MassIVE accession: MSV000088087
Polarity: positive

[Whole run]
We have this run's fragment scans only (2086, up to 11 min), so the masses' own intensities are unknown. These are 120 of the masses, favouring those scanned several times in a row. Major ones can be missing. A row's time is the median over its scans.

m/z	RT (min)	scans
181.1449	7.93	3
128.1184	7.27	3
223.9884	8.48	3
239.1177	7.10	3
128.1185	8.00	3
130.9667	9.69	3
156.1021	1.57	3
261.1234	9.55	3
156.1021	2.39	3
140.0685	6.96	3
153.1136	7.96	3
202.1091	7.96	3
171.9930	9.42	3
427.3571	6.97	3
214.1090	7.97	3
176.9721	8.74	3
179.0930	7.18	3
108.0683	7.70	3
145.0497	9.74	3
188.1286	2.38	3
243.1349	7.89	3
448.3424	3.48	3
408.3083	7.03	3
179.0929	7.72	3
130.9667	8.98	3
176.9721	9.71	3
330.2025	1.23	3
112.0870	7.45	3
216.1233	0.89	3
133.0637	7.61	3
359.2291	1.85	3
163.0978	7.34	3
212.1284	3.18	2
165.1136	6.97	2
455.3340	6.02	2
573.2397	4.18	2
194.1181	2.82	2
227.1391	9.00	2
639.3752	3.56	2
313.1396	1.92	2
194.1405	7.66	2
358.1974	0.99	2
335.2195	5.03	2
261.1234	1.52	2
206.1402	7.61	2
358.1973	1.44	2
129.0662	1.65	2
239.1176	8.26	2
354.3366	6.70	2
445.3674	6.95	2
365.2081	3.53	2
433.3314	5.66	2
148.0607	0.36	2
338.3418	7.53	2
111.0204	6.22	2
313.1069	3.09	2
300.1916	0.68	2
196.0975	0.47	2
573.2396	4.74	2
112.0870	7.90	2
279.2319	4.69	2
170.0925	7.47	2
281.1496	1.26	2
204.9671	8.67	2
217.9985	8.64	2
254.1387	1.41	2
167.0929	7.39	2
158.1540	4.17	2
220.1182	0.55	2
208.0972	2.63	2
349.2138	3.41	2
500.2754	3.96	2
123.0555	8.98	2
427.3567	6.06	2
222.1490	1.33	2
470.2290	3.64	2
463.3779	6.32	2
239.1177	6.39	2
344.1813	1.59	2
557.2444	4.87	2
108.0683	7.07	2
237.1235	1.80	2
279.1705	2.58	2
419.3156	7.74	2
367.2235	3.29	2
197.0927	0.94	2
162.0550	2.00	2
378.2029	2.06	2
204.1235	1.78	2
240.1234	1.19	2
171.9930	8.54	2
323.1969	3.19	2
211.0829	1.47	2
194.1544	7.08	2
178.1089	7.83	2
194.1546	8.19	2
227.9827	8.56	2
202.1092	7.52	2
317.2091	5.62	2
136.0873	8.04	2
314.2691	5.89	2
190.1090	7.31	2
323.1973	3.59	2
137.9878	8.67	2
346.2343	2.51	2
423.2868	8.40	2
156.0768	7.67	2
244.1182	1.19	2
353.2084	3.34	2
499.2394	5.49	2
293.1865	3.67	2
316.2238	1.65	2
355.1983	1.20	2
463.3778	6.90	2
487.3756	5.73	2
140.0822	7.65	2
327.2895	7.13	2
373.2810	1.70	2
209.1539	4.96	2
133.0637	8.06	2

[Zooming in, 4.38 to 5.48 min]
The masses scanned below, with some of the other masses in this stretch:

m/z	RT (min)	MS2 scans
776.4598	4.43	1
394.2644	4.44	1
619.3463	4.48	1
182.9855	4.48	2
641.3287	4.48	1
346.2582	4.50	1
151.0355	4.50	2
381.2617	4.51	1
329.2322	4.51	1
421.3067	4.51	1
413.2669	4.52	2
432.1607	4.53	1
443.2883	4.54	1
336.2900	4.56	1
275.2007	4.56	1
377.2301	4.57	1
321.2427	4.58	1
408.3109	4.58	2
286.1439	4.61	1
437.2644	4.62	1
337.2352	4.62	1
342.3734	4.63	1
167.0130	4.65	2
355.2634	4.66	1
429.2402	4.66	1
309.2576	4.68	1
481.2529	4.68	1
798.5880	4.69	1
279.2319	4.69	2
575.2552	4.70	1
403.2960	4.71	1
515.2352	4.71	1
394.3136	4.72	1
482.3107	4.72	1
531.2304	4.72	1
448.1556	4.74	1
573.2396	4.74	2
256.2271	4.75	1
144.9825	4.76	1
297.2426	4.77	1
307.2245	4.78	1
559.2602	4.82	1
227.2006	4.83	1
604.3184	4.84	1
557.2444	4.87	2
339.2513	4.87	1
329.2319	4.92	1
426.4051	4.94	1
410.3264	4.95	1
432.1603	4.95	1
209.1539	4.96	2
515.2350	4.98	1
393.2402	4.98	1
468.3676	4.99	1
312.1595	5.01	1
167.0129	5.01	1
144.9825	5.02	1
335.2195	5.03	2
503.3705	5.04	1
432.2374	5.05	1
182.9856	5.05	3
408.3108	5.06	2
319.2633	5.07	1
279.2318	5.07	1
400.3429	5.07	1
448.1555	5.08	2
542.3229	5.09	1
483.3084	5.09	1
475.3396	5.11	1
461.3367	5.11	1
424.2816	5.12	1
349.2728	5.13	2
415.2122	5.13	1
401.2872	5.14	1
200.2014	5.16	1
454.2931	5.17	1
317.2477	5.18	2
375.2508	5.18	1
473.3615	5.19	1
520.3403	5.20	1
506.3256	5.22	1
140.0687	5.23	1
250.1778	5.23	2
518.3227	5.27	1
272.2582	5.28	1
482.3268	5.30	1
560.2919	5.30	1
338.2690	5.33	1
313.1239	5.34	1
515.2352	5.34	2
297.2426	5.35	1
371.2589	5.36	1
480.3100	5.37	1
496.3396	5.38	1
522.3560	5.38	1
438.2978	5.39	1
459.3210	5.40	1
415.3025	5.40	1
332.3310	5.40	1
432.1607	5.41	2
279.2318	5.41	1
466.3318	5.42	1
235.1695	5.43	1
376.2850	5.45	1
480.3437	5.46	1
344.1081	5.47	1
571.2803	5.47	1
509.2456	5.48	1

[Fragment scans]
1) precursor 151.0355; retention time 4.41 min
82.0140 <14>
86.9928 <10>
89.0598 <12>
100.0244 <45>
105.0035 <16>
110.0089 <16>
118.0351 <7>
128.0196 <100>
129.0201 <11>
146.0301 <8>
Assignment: Probably not a sample metabolite as such: magnesium adduct ion, MgC5H7N2O2+. Estimated probability 0.79.

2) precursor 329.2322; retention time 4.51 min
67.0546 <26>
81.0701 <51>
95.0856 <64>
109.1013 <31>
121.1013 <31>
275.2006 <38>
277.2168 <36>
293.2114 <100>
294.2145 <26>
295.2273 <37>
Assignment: The ion is C18H33O5+. Estimated probability 1.00. Likely class: Fatty Acyls.
Annotated peaks:
- 67.0546: C5H7+
- 81.0701: C6H9+
- 95.0856: C7H11+
- 109.1013: C8H13+
- 121.1013: C9H13+
- 275.2006: C18H27O2+ (loss of 3 H2O)
- 293.2114: C18H29O3+ (loss of 2 H2O)

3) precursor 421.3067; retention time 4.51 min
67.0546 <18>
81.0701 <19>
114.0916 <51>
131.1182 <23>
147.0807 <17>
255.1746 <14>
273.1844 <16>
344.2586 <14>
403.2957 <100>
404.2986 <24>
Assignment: Likely formula C24H40N2O4 ([M+H]+, ion C24H41N2O4+). Estimated probability 0.82.
Annotated peaks:
- 67.0546: C5H7+
- 81.0701: C6H9+
- 114.0916: C6H12NO+
- 131.1182: C6H15N2O+
- 147.0807: C10H11O+
- 273.1844: C18H25O2+
- 344.2586: C22H34NO2+ (loss of C2H7NO2)
- 403.2957: C24H39N2O3+ (loss of H2O)

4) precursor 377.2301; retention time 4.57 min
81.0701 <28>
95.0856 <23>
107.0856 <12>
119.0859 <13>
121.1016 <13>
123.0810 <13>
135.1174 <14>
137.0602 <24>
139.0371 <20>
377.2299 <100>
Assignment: Tentative composition C20H34NaO5+. Estimated probability 0.88.
Annotated peaks:
- 81.0701: C6H9+
- 95.0856: C7H11+
- 107.0856: C8H11+
- 119.0859: C9H11+
- 121.1016: C9H13+
- 123.0810: C8H11O+
- 135.1174: C10H15+
- 137.0602: C8H9O2+
- 139.0371: C5H8NaO3+
- 377.2299: precursor

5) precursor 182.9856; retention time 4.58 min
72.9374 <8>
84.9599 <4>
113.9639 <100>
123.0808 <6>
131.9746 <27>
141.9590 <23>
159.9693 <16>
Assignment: Likely inorganic or metal-containing ion. Estimated probability 0.80.

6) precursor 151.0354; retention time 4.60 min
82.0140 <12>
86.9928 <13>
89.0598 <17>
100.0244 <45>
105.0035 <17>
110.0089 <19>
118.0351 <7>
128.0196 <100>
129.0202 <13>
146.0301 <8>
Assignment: Probably not a sample metabolite as such: magnesium adduct ion, MgC5H7N2O2+. Estimated probability 0.79.

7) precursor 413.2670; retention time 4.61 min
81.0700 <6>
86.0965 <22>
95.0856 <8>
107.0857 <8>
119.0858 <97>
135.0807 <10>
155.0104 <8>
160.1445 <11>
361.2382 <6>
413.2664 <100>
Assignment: Small ions: 160.1445 C7H18N3O+, 135.0807 C9H11O+, 119.0858 C9H11+, 107.0857 C8H11+, 95.0856 C7H11+, 86.0965 C5H12N+, 81.0700 C6H9+. Often a marker: 86.0965 (leucine or isoleucine immonium); isomers are possible.

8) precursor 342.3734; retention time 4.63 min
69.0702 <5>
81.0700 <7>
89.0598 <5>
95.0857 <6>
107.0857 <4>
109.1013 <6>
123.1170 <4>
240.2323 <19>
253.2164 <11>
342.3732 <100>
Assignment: Small ions: 123.1170 C9H15+, 109.1013 C8H13+, 107.0857 C8H11+, 95.0857 C7H11+, 89.0598 C4H9O2+, 81.0700 C6H9+, 69.0702 C5H9+. Often a marker: 89.0598 (polyethylene glycol unit); isomers are possible.

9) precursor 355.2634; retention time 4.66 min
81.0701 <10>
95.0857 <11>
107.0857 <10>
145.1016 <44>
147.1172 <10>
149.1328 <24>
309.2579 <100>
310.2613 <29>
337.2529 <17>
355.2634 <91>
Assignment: The ion is C24H35O2+. Estimated probability 1.00. Likely class: Steroids and steroid derivatives. Possibly formed in the source.
Annotated peaks:
- 81.0701: C6H9+
- 95.0857: C7H11+
- 107.0857: C8H11+
- 145.1016: C11H13+
- 147.1172: C11H15+
- 149.1328: C11H17+
- 309.2579: C23H33+ (loss of CH2O2)
- 337.2529: C24H33O+ (loss of H2O)
- 355.2634: precursor

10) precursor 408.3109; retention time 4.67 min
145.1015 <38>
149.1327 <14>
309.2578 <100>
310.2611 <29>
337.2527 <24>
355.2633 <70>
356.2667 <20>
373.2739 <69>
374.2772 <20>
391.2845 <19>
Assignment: Tentative: 12-Ketolithocholic acid (C24H38O4, [M+NH4]+), C1CC2CC(O)CCC2(C)C2CC(=O)C3(C)C(C(C)CCC(=O)O)CCC3C12, or a close isomer. Class: Steroids and steroid derivatives.
Annotated peaks:
- 145.1015: C11H13+
- 149.1327: C11H17+
- 309.2578: C23H33+
- 337.2527: C24H33O+
- 355.2633: C24H35O2+ (loss of 2 H2O + NH3)
- 373.2739: C24H37O3+ (loss of H2O + NH3)
- 391.2845: C24H39O4+ (loss of NH3)

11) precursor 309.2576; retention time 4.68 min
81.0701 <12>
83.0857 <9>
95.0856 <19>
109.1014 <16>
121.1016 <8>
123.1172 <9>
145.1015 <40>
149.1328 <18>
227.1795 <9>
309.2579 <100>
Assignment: The ion is C23H33+. Possibly formed in the source. Estimated probability 0.92.
Annotated peaks:
- 81.0701: C6H9+
- 83.0857: C6H11+
- 95.0856: C7H11+
- 109.1014: C8H13+
- 121.1016: C9H13+
- 123.1172: C9H15+
- 145.1015: C11H13+
- 149.1328: C11H17+
- 227.1795: C17H23+ (loss of C6H10)
- 309.2579: precursor

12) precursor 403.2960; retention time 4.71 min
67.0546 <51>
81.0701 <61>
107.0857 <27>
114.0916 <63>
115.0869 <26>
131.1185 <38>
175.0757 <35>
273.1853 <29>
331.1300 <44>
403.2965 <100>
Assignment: Tentative composition C24H39N2O3+. Estimated probability 0.52.
Annotated peaks:
- 67.0546: C5H7+
- 81.0701: C6H9+
- 107.0857: C8H11+
- 114.0916: C6H12NO+
- 115.0869: C5H11N2O+
- 131.1185: C6H15N2O+
- 175.0757: C11H11O2+
- 273.1853: C18H25O2+
- 403.2965: precursor

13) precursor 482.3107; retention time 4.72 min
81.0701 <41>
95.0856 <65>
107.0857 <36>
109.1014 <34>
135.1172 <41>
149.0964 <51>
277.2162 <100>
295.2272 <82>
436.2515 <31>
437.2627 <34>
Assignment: Small ions: 149.0964 C10H13O+, 135.1172 C10H15+, 109.1014 C8H13+, 107.0857 C8H11+, 95.0856 C7H11+, 81.0701 C6H9+. Candidate ion formulas, none certain: C26H44NO7+ 0.38.

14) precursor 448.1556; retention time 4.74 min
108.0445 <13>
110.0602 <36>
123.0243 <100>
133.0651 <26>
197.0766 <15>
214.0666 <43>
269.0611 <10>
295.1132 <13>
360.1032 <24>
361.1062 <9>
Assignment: Tentative composition C26H23FNO5+. Estimated probability 0.72.
Annotated peaks:
- 108.0445: C6H6NO+
- 110.0602: C6H8NO+
- 123.0243: C7H4FO+
- 133.0651: C9H9O+
- 197.0766: C14H10F+
- 214.0666: C13H9FNO+

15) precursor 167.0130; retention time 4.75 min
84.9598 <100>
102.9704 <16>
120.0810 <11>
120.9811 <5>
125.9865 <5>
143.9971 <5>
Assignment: Probably not a sample metabolite as such: calcium adduct ion, CaC5H7N2O2+. Estimated probability 0.86.

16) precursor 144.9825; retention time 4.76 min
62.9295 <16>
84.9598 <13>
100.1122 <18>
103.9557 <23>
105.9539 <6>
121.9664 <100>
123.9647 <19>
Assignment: Likely inorganic or metal-containing ion. Estimated probability 0.80.

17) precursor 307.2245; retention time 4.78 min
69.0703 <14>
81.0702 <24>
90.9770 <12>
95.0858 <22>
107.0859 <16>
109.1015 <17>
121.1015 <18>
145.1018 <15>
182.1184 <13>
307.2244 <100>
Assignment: The ion is C17H32NaO3+. Another ion of the same compound would help confirm this. Estimated probability 0.92.
Annotated peaks:
- 69.0703: C5H9+
- 81.0702: C6H9+
- 95.0858: C7H11+
- 107.0859: C8H11+
- 109.1015: C8H13+
- 121.1015: C9H13+
- 145.1018: C11H13+
- 307.2244: precursor

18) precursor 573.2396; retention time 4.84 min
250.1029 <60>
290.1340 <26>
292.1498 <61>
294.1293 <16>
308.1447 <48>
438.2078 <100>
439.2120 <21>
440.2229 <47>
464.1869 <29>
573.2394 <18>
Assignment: Likely formula C33H33FN2O6 ([M+H]+, ion C33H34FN2O6+). Estimated probability 0.82. Likely class: Pyrroles.
Annotated peaks:
- 250.1029: C17H13FN+
- 290.1340: C20H17FN+
- 292.1498: C20H19FN+
- 294.1293: C19H17FNO+
- 573.2394: precursor

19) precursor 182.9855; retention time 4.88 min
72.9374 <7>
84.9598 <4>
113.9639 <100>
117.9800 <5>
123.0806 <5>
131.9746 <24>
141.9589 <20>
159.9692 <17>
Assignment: Likely inorganic or metal-containing ion. Estimated probability 0.80.

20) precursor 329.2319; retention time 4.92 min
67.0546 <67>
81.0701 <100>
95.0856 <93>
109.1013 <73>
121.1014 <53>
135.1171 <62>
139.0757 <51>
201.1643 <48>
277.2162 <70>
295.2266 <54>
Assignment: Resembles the [M+H]+ spectrum of FA 18:2;O (m/z 297.2424); the precursor differs by +O2. Ion C18H33O5+, neutral C18H32O5. The formula is firmer than the structure.
Annotated peaks:
- 67.0546: C5H7+
- 81.0701: C6H9+
- 95.0856: C7H11+
- 109.1013: C8H13+
- 121.1014: C9H13+
- 135.1171: C10H15+
- 139.0757: C8H11O2+

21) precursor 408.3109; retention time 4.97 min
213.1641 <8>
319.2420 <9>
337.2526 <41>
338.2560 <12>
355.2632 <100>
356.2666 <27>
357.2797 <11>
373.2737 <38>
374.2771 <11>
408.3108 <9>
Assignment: [M+NH4]+ of C24H38O4; a weak lead is 7alpha-hydroxy-3-oxo-5beta-cholan-24-oate, CC(CCC(=O)O)C1CCC2C3C(O)CC4CC(=O)CCC4(C)C3CCC12C or something close to it. Estimated probability 0.69. Likely class: Steroids and steroid derivatives.
Chance of each structure for C24H38O4 [M+NH4]+:
- 42% 7alpha-hydroxy-3-oxo-5beta-cholan-24-oate, CC(CCC(=O)O)C1CCC2C3C(O)CC4CC(=O)CCC4(C)C3CCC12C
- 24% 12alpha-hydroxy-3-oxo-5beta-cholan-24-oate, CC(CCC(=O)O)C1CCC2C3CCC4CC(=O)CCC4(C)C3CC(O)C12C
- 6% 3beta-Hydroxy-11-oxo-5beta-cholan-24-oic Acid, CC(CCC(=O)O)C1CCC2C3CCC4CC(O)CCC4(C)C3C(=O)CC12C
- 5% CC(CCC(=O)O)C1CCC2C3CC(=O)C4CC(O)CCC4(C)C3CCC12C
- 23% something else
Annotated peaks:
- 213.1641: C16H21+
- 319.2420: C24H31+
- 337.2526: C24H33O+
- 355.2632: C24H35O2+ (loss of 2 H2O + NH3)
- 373.2737: C24H37O3+ (loss of H2O + NH3)
- 408.3108: precursor

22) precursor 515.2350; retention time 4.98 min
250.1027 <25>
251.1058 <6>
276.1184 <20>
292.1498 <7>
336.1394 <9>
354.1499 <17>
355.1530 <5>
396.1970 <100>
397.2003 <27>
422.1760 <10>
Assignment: [M+H]+ of C31H31FN2O4, probably CC(C)c1c(C(=O)Nc2ccccc2)c(-c2ccccc2)c(-c2ccc(F)cc2)n1CCC(O)CC(=O)O. Estimated probability 0.71. Likely class: Pyrroles.
Chance of each structure for C31H31FN2O4 [M+H]+:
- 71% CC(C)c1c(C(=O)Nc2ccccc2)c(-c2ccccc2)c(-c2ccc(F)cc2)n1CCC(O)CC(=O)O
- 29% something else
Annotated peaks:
- 250.1027: C17H13FN+
- 276.1184: C19H15FN+
- 292.1498: C20H19FN+

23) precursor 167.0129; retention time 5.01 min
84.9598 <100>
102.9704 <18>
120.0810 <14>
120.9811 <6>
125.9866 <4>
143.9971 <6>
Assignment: Probably not a sample metabolite as such: calcium adduct ion, CaC5H7N2O2+. Estimated probability 0.86.

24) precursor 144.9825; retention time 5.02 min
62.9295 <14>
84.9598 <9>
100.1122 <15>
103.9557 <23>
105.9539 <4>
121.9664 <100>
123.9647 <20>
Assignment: Likely inorganic or metal-containing ion. Estimated probability 0.80.

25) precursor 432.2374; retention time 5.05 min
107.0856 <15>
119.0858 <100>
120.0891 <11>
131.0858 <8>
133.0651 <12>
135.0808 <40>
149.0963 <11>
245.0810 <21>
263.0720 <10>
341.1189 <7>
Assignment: Tentative composition C24H34NO6+. This spectrum alone may not be enough to confirm it. Estimated probability 0.72.
Annotated peaks:
- 107.0856: C8H11+
- 119.0858: C9H11+
- 131.0858: C10H11+
- 133.0651: C9H9O+
- 135.0808: C9H11O+
- 149.0963: C10H13O+
- 245.0810: C14H13O4+

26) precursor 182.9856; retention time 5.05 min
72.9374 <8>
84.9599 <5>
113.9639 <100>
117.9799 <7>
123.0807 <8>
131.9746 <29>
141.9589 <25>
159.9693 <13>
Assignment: Likely inorganic or metal-containing ion. Estimated probability 0.80.

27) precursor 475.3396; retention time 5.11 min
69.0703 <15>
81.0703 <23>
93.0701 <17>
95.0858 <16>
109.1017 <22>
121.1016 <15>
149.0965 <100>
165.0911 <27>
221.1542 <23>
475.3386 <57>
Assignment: Small ions: 149.0965 C10H13O+, 121.1016 C9H13+, 109.1017 C8H13+, 95.0858 C7H11+, 93.0701 C7H9+, 81.0703 C6H9+, 69.0703 C5H9+. Candidate ion formulas, none certain: C27H48NaO5+ 0.10.

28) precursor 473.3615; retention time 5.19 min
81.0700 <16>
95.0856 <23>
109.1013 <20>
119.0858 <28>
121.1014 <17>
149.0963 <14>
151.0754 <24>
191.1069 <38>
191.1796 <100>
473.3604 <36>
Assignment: Tentative composition C30H49O4+. Estimated probability 0.70.
Annotated peaks:
- 81.0700: C6H9+
- 95.0856: C7H11+
- 109.1013: C8H13+
- 119.0858: C9H11+
- 121.1014: C9H13+
- 149.0963: C10H13O+
- 151.0754: C9H11O2+
- 191.1069: C12H15O2+
- 191.1796: C14H23+
- 473.3604: precursor

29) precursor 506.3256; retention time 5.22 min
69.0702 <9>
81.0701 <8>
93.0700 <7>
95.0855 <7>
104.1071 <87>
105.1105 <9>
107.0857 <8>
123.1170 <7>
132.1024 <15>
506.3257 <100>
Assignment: Small ions: 132.1024 C6H14NO2+, 123.1170 C9H15+, 107.0857 C8H11+, 104.1071 C5H14NO+, 95.0855 C7H11+, 93.0700 C7H9+, 81.0701 C6H9+, 69.0702 C5H9+. Often a marker: 104.1071 (choline); isomers are possible. Candidate ion formulas, none certain: C25H49NO7P+ 0.15.

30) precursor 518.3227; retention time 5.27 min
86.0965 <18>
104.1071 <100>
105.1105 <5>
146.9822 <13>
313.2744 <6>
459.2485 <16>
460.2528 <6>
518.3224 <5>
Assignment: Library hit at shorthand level: LPC 16:0 | C24H50NO7P | [M+Na]+. (lysophosphatidylcholine).
Annotated peaks:
- 86.0965: C5H12N+
- 104.1071: C5H14NO+
- 146.9822: C2H5NaO4P+
- 313.2744: C19H37O3+
- 459.2485: C21H41NaO7P+ (loss of C3H9N)
- 518.3224: precursor

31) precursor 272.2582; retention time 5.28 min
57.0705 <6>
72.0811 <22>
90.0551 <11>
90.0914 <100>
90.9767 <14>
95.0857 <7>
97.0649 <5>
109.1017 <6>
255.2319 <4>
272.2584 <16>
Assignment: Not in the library, but it fragments like Lauric isopropanolamide (CCCCCCCCCCCC(=O)NCC(C)O) offset by +14.0157 = +CH2. Likely C16H33NO2, observed as [M+H]+. The scaffold is a hypothesis.
Annotated peaks:
- 57.0705: C4H9+
- 72.0811: C4H10N+
- 90.0914: C4H12NO+
- 95.0857: C7H11+
- 109.1017: C8H13+
- 255.2319: C16H31O2+ (loss of NH3)
- 272.2584: precursor

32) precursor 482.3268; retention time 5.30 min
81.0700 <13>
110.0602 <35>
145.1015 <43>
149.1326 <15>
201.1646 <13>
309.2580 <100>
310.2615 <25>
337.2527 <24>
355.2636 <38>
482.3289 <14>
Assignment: Likely formula C30H43NO4 ([M+H]+, ion C30H44NO4+). Estimated probability 0.73. Likely class: Steroids and steroid derivatives.
Chance of each structure for C30H43NO4 [M+H]+:
- 7% CC(CCC(=O)Nc1ccccc1O)C1CCC2C3CCC4CC(O)CCC4(C)C3CC(=O)C12C (in silico)
- 6% CC(CCC(=O)Nc1ccc(O)cc1)C1CCC2C3CCC4CC(O)CCC4(C)C3CC(=O)C12C (in silico)
- 87% something else
Annotated peaks:
- 81.0700: C6H9+
- 110.0602: C6H8NO+
- 145.1015: C11H13+
- 149.1326: C11H17+
- 201.1646: C15H21+
- 309.2580: C23H33+
- 337.2527: C24H33O+
- 355.2636: C24H35O2+
- 482.3289: precursor

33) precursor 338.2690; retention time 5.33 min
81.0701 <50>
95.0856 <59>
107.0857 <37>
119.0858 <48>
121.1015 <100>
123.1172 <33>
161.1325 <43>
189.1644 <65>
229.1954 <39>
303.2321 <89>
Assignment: Likely formula C20H32O3 ([M+NH4]+, ion C20H36NO3+). Estimated probability 0.89.
Annotated peaks:
- 81.0701: C6H9+
- 95.0856: C7H11+
- 107.0857: C8H11+
- 119.0858: C9H11+
- 121.1015: C9H13+
- 123.1172: C9H15+
- 161.1325: C12H17+
- 189.1644: C14H21+
- 229.1954: C17H25+
- 303.2321: C20H31O2+ (loss of H2O + NH3)

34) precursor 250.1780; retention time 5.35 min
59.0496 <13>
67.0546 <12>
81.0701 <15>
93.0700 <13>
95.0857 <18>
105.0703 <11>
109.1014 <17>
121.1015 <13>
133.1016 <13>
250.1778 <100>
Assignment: The ion is C13H25NNaO2+. Another ion of the same compound would help confirm this. Estimated probability 0.98.
Annotated peaks:
- 59.0496: C3H7O+
- 67.0546: C5H7+
- 81.0701: C6H9+
- 93.0700: C7H9+
- 95.0857: C7H11+
- 105.0703: C8H9+
- 109.1014: C8H13+
- 121.1015: C9H13+
- 133.1016: C10H13+
- 250.1778: precursor

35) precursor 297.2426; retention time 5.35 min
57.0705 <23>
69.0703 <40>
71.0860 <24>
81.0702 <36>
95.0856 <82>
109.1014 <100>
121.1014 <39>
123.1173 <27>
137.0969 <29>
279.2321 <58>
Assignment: Formula only (level 4): ion C18H33O3+; adduct uncertain.
Annotated peaks:
- 57.0705: C4H9+
- 69.0703: C5H9+
- 71.0860: C5H11+
- 81.0702: C6H9+
- 95.0856: C7H11+
- 109.1014: C8H13+
- 121.1014: C9H13+
- 123.1173: C9H15+
- 137.0969: C9H13O+
- 279.2321: C18H31O2+ (loss of H2O)

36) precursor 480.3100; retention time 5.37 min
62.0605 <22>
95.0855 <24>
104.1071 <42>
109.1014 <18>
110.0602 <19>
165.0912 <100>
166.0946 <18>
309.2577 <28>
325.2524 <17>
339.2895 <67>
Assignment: LPE 18:1, C23H46NO7P, [M+H]+; lysophosphatidylethanolamine by its class-specific fragments. Double-bond position and branching are not determined.
Annotated peaks:
- 62.0605: C2H8NO+
- 95.0855: C7H11+
- 109.1014: C8H13+
- 110.0602: C6H8NO+
- 165.0912: C10H13O2+
- 339.2895: C21H39O3+

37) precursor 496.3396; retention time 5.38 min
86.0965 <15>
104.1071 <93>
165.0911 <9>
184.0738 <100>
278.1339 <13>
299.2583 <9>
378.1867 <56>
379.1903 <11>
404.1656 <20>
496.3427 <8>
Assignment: [M+H]+ of LPC 16:0, C24H50NO7P (rule-based lipid annotation). The spectrum gives chain length, not branching or attachment site.
Annotated peaks:
- 86.0965: C5H12N+
- 104.1071: C5H14NO+
- 165.0911: C10H13O2+
- 184.0738: C5H15NO4P+
- 299.2583: C18H35O3+
- 496.3427: precursor

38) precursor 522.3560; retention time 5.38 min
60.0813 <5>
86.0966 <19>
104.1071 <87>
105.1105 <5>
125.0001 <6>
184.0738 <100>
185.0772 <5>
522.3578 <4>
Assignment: Level 3: LPC 18:1 | C26H52NO7P | [M+H]+. Double-bond position and branching are not determined.
Annotated peaks:
- 60.0813: C3H10N+
- 86.0966: C5H12N+
- 104.1071: C5H14NO+
- 125.0001: C2H6O4P+
- 184.0738: C5H15NO4P+
- 522.3578: precursor

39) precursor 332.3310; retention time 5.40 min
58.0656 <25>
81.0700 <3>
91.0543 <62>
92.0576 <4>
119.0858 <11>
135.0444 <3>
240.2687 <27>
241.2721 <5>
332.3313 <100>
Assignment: Benzyl-dimethyl-tetradecylammonium, CCCCCCCCCCCCCC[N+](C)(C)Cc1ccccc1 or a close isomer (C23H42N, [M]+). Estimated probability 0.93. Likely class: Benzene and substituted derivatives.
Annotated peaks:
- 58.0656: C3H8N+
- 81.0700: C6H9+
- 91.0543: C7H7+
- 119.0858: C9H11+
- 240.2687: C16H34N+ (loss of C7H8)
- 332.3313: precursor

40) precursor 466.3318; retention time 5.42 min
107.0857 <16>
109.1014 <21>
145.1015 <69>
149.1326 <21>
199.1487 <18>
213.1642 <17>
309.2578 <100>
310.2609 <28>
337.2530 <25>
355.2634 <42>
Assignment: Likely formula C30H43NO3 ([M+H]+, ion C30H44NO3+). Estimated probability 0.94. Likely class: Steroids and steroid derivatives.
Chance of each structure for C30H43NO3 [M+H]+:
- 17% CC(CCC(=O)Nc1ccccc1)C1CCC2C3CCC4CC(O)CCC4(C)C3CC(=O)C12C (in silico)
- 83% something else
Annotated peaks:
- 107.0857: C8H11+
- 109.1014: C8H13+
- 145.1015: C11H13+
- 149.1326: C11H17+
- 199.1487: C15H19+
- 213.1642: C16H21+
- 309.2578: C23H33+
- 337.2530: C24H33O+
- 355.2634: C24H35O2+

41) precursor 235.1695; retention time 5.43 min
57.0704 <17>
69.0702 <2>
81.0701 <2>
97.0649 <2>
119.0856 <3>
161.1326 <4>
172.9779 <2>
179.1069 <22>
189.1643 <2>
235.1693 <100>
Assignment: The ion is C15H23O2+. Estimated probability 1.00.
Annotated peaks:
- 57.0704: C4H9+
- 69.0702: C5H9+
- 81.0701: C6H9+
- 97.0649: C6H9O+
- 119.0856: C9H11+
- 161.1326: C12H17+ (loss of C3H6O2)
- 179.1069: C11H15O2+ (loss of C4H8)
- 189.1643: C14H21+ (loss of CH2O2)
- 235.1693: precursor

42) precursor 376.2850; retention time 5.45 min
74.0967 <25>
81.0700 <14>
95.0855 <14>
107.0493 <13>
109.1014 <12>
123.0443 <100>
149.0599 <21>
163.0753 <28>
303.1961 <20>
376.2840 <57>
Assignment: Candidate ion formulas, none certain: C23H38NO3+ 0.88. Under C23H38NO3+: assigned ions: 303.1961 C19H27O3+, 163.0753 C10H11O2+, 149.0599 C9H9O2+, 123.0443 C7H7O2+, 109.1014 C8H13+, 107.0493 C7H7O+, 95.0855 C7H11+, 81.0700 C6H9+, 74.0967 C4H12N+.

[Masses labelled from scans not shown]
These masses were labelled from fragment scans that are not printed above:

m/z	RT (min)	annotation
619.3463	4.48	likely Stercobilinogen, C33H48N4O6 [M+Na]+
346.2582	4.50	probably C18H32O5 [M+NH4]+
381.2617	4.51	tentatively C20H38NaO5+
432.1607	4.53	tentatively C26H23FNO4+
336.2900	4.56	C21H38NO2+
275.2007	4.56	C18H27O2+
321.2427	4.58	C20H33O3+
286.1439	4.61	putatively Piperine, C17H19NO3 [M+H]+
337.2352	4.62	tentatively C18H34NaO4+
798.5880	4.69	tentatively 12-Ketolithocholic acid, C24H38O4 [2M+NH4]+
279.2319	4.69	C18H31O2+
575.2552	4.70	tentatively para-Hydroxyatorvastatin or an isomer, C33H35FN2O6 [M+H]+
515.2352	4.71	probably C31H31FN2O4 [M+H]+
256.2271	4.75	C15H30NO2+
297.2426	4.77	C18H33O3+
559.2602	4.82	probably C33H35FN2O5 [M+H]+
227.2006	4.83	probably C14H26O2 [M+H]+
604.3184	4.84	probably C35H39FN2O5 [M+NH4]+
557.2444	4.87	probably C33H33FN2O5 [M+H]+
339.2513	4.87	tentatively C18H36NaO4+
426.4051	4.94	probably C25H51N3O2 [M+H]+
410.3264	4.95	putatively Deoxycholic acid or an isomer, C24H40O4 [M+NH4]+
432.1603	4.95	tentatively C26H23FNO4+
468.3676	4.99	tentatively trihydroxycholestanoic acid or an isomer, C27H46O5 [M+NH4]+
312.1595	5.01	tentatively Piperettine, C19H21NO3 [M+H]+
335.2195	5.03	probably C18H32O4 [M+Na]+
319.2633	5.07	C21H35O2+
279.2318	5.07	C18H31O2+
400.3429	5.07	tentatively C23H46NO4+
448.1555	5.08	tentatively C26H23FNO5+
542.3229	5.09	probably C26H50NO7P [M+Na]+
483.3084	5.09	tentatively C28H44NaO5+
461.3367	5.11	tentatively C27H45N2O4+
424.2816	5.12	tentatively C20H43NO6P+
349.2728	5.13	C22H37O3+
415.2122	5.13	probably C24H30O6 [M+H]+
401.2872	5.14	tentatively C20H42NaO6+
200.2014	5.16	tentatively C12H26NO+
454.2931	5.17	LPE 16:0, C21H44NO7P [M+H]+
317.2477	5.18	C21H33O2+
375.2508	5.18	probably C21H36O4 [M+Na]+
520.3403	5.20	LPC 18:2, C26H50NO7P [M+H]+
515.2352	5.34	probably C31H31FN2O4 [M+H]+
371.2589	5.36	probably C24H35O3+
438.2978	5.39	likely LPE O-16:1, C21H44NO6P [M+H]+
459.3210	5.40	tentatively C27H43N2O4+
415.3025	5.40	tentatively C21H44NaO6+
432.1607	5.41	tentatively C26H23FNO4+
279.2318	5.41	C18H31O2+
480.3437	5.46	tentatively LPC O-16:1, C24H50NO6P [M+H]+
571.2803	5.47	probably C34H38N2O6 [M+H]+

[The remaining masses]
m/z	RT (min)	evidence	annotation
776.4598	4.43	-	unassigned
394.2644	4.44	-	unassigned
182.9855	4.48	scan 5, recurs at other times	probably an inorganic or metal-containing ion (perhaps background, or a peak's tail)
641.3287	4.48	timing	probably [M+2Na-H]+ of the molecule that gives 619.3463 (likely Stercobilinogen)
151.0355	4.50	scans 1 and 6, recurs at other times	probably a magnesium adduct ion (perhaps background, or a peak's tail)
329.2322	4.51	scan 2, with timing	probably [M+H]+ of the molecule that gives 346.2582 (C18H32O5)
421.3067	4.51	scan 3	probably C24H40N2O4 [M+H]+
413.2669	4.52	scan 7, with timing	probably [M+Na]+ of the molecule that gives 408.3109 (tentatively 12-Ketolithocholic acid or an isomer)
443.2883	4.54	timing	probably [M+Na]+ of the molecule that gives 421.3067 (C24H40N2O4)
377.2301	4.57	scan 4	tentatively C20H34NaO5+
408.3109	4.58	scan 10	tentatively 12-Ketolithocholic acid or an isomer, C24H38O4 [M+NH4]+
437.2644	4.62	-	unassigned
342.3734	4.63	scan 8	unassigned
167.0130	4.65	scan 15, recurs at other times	probably a calcium adduct ion (perhaps background, or a peak's tail)
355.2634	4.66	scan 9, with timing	probably [M+H-2H2O]+ of the molecule that gives 408.3109 (tentatively 12-Ketolithocholic acid or an isomer)
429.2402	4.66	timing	probably [M+K]+ of the molecule that gives 408.3109 (tentatively 12-Ketolithocholic acid or an isomer)
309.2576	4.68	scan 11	probably C23H33+
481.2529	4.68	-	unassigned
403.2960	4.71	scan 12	tentatively C24H39N2O3+
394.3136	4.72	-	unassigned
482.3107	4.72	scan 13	unassigned
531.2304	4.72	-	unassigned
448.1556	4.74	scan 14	tentatively C26H23FNO5+
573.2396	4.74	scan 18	probably C33H33FN2O6 [M+H]+
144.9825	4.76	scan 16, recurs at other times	probably an inorganic or metal-containing ion (perhaps background, or a peak's tail)
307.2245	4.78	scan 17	probably C17H32NaO3+
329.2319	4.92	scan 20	probably C18H32O5 [M+H]+
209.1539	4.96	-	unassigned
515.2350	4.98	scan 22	likely CC(C)c1c(C(=O)Nc2ccccc2)c(-c2ccccc2)c(-c2ccc(F)cc2)n1CCC(O)CC(=O)O, C31H31FN2O4 [M+H]+
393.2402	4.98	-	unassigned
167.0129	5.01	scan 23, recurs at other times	probably a calcium adduct ion (perhaps background, or a peak's tail)
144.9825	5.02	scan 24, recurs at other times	probably an inorganic or metal-containing ion (perhaps background, or a peak's tail)
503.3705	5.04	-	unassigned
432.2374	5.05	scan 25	tentatively C24H34NO6+
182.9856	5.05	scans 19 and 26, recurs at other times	probably an inorganic or metal-containing ion (perhaps background, or a peak's tail)
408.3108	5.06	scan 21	tentatively 7alpha-hydroxy-3-oxo-5beta-cholan-24-oate or an isomer, C24H38O4 [M+NH4]+
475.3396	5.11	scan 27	unassigned
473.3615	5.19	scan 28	tentatively C30H49O4+
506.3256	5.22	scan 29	unassigned
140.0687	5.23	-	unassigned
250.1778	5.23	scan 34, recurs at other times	probably C13H25NNaO2+ (perhaps background, or a peak's tail)
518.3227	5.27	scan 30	putatively LPC 16:0, C24H50NO7P [M+Na]+
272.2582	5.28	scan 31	probably C16H33NO2 [M+H]+
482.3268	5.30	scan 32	probably C30H43NO4 [M+H]+
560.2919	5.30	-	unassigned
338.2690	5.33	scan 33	probably C20H32O3 [M+NH4]+
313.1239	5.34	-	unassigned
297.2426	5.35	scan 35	C18H33O3+
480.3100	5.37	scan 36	LPE 18:1, C23H46NO7P [M+H]+
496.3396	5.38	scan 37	LPC 16:0, C24H50NO7P [M+H]+
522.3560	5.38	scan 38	LPC 18:1, C26H52NO7P [M+H]+
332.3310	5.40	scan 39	Benzyl-dimethyl-tetradecylammonium or an isomer, C23H42N [M]+, usually a lab contaminant
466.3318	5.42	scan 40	probably C30H43NO3 [M+H]+
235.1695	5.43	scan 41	C15H23O2+
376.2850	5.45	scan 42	unassigned
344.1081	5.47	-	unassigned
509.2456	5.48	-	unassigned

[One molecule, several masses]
- At 4.48 min, 2 masses probably come from one molecule, likely Stercobilinogen (C33H48N4O6): 619.3463 [M+Na]+ and 641.3287 [M+2Na-H]+.
- At 4.50 min, 2 masses probably come from one molecule, C18H32O5: 346.2582 [M+NH4]+ and 329.2322 [M+H]+.
- At 4.51 min, 2 masses probably come from one molecule, C24H40N2O4: 421.3067 [M+H]+ and 443.2883 [M+Na]+.
- At 4.58 min, 4 masses probably come from one molecule, tentatively 12-Ketolithocholic acid or an isomer (C24H38O4): 408.3109 [M+NH4]+, 413.2669 [M+Na]+, 429.2402 [M+K]+ and 355.2634 [M+H-2H2O]+.